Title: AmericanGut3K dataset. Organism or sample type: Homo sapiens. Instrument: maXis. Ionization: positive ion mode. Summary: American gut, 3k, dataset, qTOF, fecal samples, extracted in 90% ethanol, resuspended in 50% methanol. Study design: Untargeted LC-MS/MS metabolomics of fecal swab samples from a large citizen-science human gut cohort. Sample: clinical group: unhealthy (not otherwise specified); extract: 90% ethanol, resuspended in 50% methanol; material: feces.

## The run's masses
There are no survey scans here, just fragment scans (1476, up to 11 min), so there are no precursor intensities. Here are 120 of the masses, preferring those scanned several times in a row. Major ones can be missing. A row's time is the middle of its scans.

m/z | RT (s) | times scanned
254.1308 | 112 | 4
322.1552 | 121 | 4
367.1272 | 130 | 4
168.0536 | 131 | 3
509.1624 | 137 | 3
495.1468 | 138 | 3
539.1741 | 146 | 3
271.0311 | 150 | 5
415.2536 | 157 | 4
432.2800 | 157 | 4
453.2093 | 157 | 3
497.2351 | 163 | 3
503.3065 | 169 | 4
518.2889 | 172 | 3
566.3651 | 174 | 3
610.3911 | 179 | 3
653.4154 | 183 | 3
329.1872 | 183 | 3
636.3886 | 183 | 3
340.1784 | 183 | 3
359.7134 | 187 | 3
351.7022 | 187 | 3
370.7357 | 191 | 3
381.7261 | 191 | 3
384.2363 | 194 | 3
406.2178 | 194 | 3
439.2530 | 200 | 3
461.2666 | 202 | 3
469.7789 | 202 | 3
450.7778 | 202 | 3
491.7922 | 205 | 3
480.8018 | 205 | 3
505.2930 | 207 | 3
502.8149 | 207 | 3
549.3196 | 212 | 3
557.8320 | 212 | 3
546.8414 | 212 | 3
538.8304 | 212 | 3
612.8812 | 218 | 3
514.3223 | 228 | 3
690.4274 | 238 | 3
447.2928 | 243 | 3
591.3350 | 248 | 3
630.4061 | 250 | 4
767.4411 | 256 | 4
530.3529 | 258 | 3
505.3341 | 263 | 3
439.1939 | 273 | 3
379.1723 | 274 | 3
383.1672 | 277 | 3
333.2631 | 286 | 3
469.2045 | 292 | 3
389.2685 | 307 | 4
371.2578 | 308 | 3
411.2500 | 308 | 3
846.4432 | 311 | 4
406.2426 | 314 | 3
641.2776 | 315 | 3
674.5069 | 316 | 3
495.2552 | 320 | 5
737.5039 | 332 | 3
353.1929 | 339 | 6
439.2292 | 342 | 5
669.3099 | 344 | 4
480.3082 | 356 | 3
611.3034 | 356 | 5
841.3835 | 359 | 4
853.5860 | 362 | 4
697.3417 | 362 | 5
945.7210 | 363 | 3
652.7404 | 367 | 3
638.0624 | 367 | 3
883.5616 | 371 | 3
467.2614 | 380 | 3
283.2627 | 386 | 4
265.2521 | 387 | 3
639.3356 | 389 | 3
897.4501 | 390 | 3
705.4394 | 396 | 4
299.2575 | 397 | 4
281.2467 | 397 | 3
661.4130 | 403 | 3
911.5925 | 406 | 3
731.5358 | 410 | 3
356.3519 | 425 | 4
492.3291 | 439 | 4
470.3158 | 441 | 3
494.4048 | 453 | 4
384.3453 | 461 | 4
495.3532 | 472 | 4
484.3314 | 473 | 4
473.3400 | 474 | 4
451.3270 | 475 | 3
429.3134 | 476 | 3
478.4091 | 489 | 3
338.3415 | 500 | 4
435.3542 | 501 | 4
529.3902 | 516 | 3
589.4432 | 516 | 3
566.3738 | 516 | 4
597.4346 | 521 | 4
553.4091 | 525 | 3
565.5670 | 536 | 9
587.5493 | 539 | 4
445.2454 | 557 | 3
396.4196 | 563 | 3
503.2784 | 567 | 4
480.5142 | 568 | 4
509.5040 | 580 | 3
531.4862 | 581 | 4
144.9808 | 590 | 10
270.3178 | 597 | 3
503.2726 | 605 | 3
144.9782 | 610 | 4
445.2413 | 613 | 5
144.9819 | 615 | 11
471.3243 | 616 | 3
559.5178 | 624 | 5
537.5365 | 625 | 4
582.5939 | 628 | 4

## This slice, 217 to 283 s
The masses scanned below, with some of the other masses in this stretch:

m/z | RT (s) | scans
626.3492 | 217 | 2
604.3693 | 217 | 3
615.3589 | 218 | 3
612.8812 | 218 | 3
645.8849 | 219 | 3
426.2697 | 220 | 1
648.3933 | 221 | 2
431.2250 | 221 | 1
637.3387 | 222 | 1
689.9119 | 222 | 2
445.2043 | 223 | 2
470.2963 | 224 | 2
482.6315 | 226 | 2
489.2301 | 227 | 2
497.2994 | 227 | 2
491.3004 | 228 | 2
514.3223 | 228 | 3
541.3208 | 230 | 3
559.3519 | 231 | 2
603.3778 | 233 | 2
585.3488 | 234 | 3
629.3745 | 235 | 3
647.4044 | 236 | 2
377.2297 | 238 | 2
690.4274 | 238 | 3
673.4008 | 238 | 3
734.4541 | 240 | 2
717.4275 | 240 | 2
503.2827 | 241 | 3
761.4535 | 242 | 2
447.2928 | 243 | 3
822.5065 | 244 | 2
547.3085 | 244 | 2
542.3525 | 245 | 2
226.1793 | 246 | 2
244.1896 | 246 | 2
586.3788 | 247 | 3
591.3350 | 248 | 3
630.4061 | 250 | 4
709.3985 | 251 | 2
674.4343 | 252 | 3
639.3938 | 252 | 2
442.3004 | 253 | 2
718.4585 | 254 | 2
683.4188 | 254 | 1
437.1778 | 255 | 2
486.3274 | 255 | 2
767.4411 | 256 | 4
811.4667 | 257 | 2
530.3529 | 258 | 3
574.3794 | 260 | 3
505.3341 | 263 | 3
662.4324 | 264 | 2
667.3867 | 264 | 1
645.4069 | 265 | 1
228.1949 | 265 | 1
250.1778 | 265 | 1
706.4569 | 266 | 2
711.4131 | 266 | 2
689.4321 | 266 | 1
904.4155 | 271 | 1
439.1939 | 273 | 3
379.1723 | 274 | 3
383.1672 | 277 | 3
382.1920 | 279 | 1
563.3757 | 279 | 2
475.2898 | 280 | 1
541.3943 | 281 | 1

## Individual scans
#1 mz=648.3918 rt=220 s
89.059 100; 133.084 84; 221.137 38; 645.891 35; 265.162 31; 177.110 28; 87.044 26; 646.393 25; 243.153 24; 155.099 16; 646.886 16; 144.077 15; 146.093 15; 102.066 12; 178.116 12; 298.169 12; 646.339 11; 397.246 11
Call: Ion formula probably C32H58NO12+. This scan alone may not settle the call.

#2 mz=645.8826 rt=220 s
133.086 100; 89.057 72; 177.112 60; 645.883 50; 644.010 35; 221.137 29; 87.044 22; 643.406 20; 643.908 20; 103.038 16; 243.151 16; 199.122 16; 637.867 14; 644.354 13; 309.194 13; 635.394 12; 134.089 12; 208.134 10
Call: Low-mass fragments fit 133.086 C6H13O3+, 103.038 C4H7O3+, 87.044 C4H7O2+. Possible markers: 133.086 (polyethylene glycol unit).

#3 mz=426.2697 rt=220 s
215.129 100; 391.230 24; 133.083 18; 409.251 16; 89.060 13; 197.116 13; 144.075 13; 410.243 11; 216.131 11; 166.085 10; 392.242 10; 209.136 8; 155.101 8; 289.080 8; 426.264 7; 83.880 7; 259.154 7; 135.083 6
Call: Composition C19H40NO9+; not identified further. This scan alone may not settle the call. (p = 0.97).
Fragment ions:
- 426.264 = precursor
- 391.230 = C19H35O8+ (loss of H2O + NH3)
- 215.129 = C14H17NO+•
- 197.116 = C11H17O3+
- 166.085 = C9H12NO2+
- 89.060 = C4H9O2+

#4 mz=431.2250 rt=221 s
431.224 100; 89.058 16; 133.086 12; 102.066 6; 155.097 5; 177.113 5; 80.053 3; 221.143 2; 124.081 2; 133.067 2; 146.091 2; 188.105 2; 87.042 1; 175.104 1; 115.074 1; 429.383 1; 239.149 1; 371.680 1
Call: Composition C19H36NaO9+; not identified further. Another ion of the same compound would help confirm this.

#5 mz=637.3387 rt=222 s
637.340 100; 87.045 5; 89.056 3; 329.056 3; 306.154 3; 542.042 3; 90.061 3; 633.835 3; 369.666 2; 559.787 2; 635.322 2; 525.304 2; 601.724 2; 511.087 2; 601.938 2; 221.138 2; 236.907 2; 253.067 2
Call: Ion formula probably C28H54NaO14+. Another ion of the same compound would help confirm this.

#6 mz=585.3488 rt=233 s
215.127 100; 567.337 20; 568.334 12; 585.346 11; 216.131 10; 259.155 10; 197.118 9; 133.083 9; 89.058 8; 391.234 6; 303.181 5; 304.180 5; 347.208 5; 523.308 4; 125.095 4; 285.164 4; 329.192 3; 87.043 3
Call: Ion C27H53O13+, likely [M+H]+ of C27H52O13; structure open. (p = 0.93).
Ranked candidates for C27H52O13 [M+H]+:
- O=C(O)CCCCCCCC(=O)OCCOCCOCCOCCOCCOCCOCCOCCOCCO (in silico): 0.17
- O=C(CCCCCCCC(=O)OCCOCCOCCOCCOCCO)OCCOCCOCCOCCO (in silico): 0.04
- none of these: 0.79
Fragment ions:
- 585.346 = precursor
- 567.337 = C27H51O12+ (loss of H2O)
- 523.308 = C25H47O11+ (loss of C2H6O2)
- 391.234 = C19H35O8+
- 347.208 = C17H31O7+
- 303.181 = C15H27O6+
- 259.155 = C13H23O5+
- 215.127 = C11H19O4+
- 197.118 = C11H17O3+
- 89.058 = C4H9O2+

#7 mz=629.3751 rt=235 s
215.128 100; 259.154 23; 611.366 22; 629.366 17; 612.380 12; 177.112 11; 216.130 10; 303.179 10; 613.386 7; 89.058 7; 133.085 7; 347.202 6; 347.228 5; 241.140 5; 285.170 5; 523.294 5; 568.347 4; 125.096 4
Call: Ion C29H57O14+, likely [M+H]+ of C29H56O14; structure open. (p = 0.93).
Ranked candidates for C29H56O14 [M+H]+:
- O=C(O)CCCCCCCC(=O)OCCOCCOCCOCCOCCOCCOCCOCCOCCOCCO (in silico): 0.20
- none of these: 0.80
Fragment ions:
- 629.366 = precursor
- 611.366 = C29H55O13+ (loss of H2O)
- 303.179 = C15H27O6+
- 285.170 = C15H25O5+
- 259.154 = C13H23O5+
- 215.128 = C11H19O4+
- 177.112 = C8H17O4+
- 133.085 = C6H13O3+

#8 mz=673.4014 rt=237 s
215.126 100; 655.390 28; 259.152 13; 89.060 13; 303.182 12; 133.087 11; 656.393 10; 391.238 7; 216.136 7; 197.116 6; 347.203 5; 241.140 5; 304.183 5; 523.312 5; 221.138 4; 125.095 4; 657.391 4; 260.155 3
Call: Ion C31H61O15+, likely [M+H]+ of C31H60O15; structure open. (p = 0.96).
Ranked candidates for C31H60O15 [M+H]+:
- O=C(O)CCCCCCCC(=O)OCCOCCOCCOCCOCCOCCOCCOCCOCCOCCOCCO (in silico): 0.22
- none of these: 0.78
Fragment ions:
- 655.390 = C31H59O14+ (loss of H2O)
- 523.312 = C25H47O11+
- 259.152 = C13H23O5+
- 221.138 = C10H21O5+
- 215.126 = C11H19O4+
- 197.116 = C11H17O3+
- 133.087 = C6H13O3+
- 89.060 = C4H9O2+

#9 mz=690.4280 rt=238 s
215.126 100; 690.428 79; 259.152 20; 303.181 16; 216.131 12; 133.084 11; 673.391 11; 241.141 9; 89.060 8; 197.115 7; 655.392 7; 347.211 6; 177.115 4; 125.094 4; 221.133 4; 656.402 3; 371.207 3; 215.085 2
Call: Elutes with scan 8, and together they fit one molecule, C31H60O15, as [M+H]+ there and [M+NH4]+ here. So this ion is probably C31H64NO15+.
Ranked candidates for C31H60O15 [M+NH4]+:
- O=C(O)CCCCCCCC(=O)OCCOCCOCCOCCOCCOCCOCCOCCOCCOCCOCCO (in silico): 0.20
- none of these: 0.80
Fragment ions:
- 690.428 = precursor
- 655.392 = C31H59O14+ (loss of H2O + NH3)
- 303.181 = C15H27O6+
- 259.152 = C13H23O5+
- 215.126 = C11H19O4+
- 89.060 = C4H9O2+

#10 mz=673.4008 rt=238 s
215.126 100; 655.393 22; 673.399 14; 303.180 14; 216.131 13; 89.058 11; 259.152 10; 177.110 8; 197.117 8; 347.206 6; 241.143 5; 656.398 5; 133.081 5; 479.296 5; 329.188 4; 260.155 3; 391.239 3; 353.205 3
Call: Ion C31H61O15+, likely [M+H]+ of C31H60O15; structure open. (p = 0.96).
Ranked candidates for C31H60O15 [M+H]+:
- O=C(O)CCCCCCCC(=O)OCCOCCOCCOCCOCCOCCOCCOCCOCCOCCOCCO (in silico): 0.22
- none of these: 0.78
Fragment ions:
- 673.399 = precursor
- 347.206 = C17H31O7+
- 303.180 = C15H27O6+
- 259.152 = C13H23O5+
- 241.143 = C13H21O4+
- 215.126 = C11H19O4+
- 197.117 = C11H17O3+

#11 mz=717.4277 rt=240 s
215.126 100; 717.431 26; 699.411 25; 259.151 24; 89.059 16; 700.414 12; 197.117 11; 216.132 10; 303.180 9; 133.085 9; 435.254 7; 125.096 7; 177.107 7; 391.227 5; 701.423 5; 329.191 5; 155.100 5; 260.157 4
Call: Ion C33H65O16+, likely [M+H]+ of C33H64O16; structure open. (p = 0.95).
Ranked candidates for C33H64O16 [M+H]+:
- O=C(O)CCCCCCCC(=O)OCCOCCOCCOCCOCCOCCOCCOCCOCCOCCOCCOCCO (in silico): 0.21
- none of these: 0.79
Fragment ions:
- 717.431 = precursor
- 699.411 = C33H63O15+ (loss of H2O)
- 391.227 = C26H31O3+
- 329.191 = C24H25O+
- 303.180 = C15H27O6+
- 215.126 = C11H19O4+
- 197.117 = C11H17O3+
- 133.085 = C6H13O3+
- 125.096 = C8H13O+
- 89.059 = C4H9O2+

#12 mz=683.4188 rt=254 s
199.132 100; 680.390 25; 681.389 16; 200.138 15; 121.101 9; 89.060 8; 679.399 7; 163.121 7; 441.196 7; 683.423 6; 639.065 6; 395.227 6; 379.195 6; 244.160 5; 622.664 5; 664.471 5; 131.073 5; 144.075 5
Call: Low-mass fragments fit 121.101 C9H13+, 89.060 C4H9O2+.

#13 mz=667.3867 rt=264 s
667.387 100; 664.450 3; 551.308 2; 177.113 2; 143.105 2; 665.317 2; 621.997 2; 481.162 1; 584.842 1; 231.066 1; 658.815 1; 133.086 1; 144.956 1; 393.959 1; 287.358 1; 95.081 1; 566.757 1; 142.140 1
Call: Composition C30H60NaO14+; not identified further. Another ion of the same compound would help confirm this.

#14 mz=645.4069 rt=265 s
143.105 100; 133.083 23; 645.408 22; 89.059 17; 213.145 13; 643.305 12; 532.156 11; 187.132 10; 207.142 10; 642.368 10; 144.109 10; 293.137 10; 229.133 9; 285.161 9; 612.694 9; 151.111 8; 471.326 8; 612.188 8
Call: Ion formula probably C30H61O14+. Some main peaks are unassigned, so the spectrum may be mixed.

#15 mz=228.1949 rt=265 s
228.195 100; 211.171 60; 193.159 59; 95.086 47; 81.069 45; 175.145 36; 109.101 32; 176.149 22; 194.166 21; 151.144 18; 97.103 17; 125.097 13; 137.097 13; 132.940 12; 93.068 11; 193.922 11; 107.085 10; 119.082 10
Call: Composition C13H26NO2+; not identified further.

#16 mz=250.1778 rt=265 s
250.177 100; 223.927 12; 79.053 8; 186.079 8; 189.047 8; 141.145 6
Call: Ion formula probably C13H25NNaO2+. Another ion of the same compound would help confirm this.

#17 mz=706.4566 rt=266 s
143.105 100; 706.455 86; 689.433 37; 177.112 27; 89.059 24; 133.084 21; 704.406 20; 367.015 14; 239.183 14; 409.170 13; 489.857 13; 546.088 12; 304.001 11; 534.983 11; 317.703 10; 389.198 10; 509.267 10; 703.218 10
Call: Ion formula probably C32H68NO15+. This scan alone may not settle the call. Some main peaks are unassigned, so the spectrum may be mixed.

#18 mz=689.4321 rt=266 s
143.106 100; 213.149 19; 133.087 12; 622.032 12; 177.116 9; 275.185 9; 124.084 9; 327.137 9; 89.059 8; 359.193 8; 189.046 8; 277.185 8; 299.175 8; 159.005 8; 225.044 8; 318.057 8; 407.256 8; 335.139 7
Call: Ion formula probably C32H65O15+. Another ion of the same compound would help confirm this. (p = 0.75).
Fragment ions:
- 327.137 = C23H19O2+
- 275.185 = C14H27O5+
- 213.149 = C12H21O3+
- 143.106 = C8H15O2+
- 89.059 = C4H9O2+

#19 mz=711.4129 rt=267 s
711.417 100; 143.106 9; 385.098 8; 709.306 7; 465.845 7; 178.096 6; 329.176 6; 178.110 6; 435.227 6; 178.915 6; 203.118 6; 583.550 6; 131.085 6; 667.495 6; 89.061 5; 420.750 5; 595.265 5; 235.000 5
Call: Ion formula probably C32H64NaO15+. Another ion of the same compound would help confirm this.

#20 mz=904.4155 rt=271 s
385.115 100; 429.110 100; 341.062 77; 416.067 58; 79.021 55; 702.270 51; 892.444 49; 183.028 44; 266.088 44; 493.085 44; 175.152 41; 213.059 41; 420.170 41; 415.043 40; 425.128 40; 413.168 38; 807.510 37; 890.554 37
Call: Ion formula probably C42H66NO20+.

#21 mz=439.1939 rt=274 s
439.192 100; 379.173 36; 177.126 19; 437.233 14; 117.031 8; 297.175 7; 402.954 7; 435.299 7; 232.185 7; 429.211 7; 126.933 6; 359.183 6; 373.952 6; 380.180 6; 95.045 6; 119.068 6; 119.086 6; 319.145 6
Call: Ion formula probably C20H32NaO9+.

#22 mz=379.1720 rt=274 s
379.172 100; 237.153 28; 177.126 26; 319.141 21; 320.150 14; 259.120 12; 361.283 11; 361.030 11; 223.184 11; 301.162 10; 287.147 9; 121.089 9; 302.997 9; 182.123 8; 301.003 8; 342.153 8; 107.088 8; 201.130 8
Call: Ion formula probably C18H28NaO7+. This scan alone may not settle the call.

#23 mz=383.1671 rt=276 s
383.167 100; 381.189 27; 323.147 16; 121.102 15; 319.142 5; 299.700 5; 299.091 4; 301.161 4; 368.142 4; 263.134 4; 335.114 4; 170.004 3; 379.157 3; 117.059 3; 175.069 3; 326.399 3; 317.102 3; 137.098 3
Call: Ion formula probably C17H28NaO8+.

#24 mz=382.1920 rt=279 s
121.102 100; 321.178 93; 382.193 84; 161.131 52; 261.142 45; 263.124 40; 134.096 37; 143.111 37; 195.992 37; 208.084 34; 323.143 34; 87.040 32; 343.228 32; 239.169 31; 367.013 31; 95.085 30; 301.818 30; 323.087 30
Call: Ion formula probably C22H25FN3O2+. This scan alone may not settle the call.

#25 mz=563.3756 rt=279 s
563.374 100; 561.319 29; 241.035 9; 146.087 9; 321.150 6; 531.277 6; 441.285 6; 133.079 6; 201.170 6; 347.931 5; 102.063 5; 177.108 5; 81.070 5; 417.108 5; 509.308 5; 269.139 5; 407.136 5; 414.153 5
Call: Ion formula probably C27H56NaO10+. Another ion of the same compound would help confirm this.

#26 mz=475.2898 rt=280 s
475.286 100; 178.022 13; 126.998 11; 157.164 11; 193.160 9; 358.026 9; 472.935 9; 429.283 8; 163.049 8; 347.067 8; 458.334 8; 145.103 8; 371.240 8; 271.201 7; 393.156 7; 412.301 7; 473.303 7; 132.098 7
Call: Ion formula probably C28H43O4S+. This scan alone may not settle the call.

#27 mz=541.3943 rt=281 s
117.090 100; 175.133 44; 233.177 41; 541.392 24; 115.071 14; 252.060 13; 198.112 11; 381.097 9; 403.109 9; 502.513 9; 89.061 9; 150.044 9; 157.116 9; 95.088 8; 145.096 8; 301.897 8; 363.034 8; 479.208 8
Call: Likely PPG (9), CC(O)COC(C)COC(C)COC(C)COC(C)COC(C)COC(C)COC(C)COC(C)CO (C27H56O10, [M+H]+). (p = 0.83). Class: Organooxygen compounds.
Ranked candidates for C27H56O10 [M+H]+:
- PPG (9), CC(O)COC(C)COC(C)COC(C)COC(C)COC(C)COC(C)COC(C)COC(C)CO: 0.83
- none of these: 0.17
Fragment ions:
- 541.392 = precursor
- 175.133 = C9H19O3+
- 117.090 = C6H13O2+

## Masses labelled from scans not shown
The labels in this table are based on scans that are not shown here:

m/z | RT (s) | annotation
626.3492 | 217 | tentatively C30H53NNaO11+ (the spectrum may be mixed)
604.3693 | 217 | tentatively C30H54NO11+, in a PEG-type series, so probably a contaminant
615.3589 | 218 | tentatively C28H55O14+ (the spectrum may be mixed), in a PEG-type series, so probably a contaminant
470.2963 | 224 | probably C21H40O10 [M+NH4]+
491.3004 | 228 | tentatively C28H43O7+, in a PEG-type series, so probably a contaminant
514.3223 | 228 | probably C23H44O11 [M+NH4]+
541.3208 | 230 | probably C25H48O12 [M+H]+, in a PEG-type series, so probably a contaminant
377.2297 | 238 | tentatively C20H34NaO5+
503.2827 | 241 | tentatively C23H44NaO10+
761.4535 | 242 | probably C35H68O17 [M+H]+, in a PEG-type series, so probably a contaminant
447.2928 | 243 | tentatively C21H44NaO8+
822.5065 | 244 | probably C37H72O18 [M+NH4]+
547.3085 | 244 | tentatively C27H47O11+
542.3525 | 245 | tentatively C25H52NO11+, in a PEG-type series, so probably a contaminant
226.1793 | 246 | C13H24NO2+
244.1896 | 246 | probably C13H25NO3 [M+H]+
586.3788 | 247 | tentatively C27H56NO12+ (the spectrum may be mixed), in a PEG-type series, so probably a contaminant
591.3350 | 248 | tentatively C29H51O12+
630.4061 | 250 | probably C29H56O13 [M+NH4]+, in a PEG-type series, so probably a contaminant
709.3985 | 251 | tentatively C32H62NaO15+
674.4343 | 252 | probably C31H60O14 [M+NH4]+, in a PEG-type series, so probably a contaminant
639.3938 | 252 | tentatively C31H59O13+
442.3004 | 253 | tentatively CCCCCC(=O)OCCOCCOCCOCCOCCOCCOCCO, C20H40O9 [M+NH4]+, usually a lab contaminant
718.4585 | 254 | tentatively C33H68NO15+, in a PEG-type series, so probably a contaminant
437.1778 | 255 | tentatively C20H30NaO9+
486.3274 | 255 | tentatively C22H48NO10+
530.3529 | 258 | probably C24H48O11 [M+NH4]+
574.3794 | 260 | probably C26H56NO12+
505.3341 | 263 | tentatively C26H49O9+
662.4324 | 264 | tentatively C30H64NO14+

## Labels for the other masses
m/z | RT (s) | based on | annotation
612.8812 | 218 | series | likely a PEG-type polymer or detergent, in a series with steps of C2H4O
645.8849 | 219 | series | likely a PEG-type polymer or detergent, in a series with steps of C2H4O
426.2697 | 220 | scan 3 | probably C19H40NO9+
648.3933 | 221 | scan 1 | tentatively C32H58NO12+, in a PEG-type series, so probably a contaminant
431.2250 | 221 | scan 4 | probably C19H36NaO9+
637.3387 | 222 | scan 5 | tentatively C28H54NaO14+
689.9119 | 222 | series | likely a PEG-type polymer or detergent, in a series with steps of C2H4O
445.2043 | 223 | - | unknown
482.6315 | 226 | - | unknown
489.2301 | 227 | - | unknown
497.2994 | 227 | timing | probably [M+H]+ of the molecule that gives 514.3223 (C23H44O11)
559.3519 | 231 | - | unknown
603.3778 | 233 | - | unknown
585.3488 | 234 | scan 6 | probably C27H52O13 [M+H]+, in a PEG-type series, so probably a contaminant
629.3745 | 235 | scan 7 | probably C29H56O14 [M+H]+, in a PEG-type series, so probably a contaminant
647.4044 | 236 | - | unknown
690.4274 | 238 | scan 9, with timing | probably [M+NH4]+ of the molecule that gives 673.4008 (C31H60O15), in a PEG-type series, so probably a contaminant
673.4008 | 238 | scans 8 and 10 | probably C31H60O15 [M+H]+, in a PEG-type series, so probably a contaminant
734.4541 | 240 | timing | probably [M+NH4]+ of the molecule that gives 717.4275 (C33H64O16), in a PEG-type series, so probably a contaminant
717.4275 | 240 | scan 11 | probably C33H64O16 [M+H]+, in a PEG-type series, so probably a contaminant
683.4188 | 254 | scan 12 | unknown
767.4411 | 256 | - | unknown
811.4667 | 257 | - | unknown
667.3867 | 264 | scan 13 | probably C30H60NaO14+
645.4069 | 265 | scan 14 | tentatively C30H61O14+ (the spectrum may be mixed)
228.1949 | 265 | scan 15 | probably C13H26NO2+
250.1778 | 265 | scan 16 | tentatively C13H25NNaO2+
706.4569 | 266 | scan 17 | tentatively C32H68NO15+ (the spectrum may be mixed)
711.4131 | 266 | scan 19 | tentatively C32H64NaO15+
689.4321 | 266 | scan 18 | tentatively C32H65O15+
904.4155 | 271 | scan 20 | tentatively C42H66NO20+
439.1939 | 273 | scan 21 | tentatively C20H32NaO9+
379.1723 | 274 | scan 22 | tentatively C18H28NaO7+
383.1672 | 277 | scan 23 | tentatively C17H28NaO8+
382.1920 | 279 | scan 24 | tentatively C22H25FN3O2+
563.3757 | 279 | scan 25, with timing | probably [M+Na]+ of the molecule that gives 541.3943 (likely PPG (9)), usually a lab contaminant
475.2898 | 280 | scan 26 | tentatively C28H43O4S+
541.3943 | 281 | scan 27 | likely PPG (9), C27H56O10 [M+H]+, usually a lab contaminant

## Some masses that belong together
- At 228 s, 2 masses probably come from one molecule, C23H44O11: 514.3223 [M+NH4]+ and 497.2994 [M+H]+.
- At 238 s, 2 masses probably come from one molecule, C31H60O15, in a PEG-type series, so probably a contaminant: 673.4008 [M+H]+ and 690.4274 [M+NH4]+.
- At 240 s, 2 masses probably come from one molecule, C33H64O16, in a PEG-type series, so probably a contaminant: 717.4275 [M+H]+ and 734.4541 [M+NH4]+.
- At 281 s, 2 masses probably come from one molecule, likely PPG (9) (C27H56O10), usually a lab contaminant: 541.3943 [M+H]+ and 563.3757 [M+Na]+.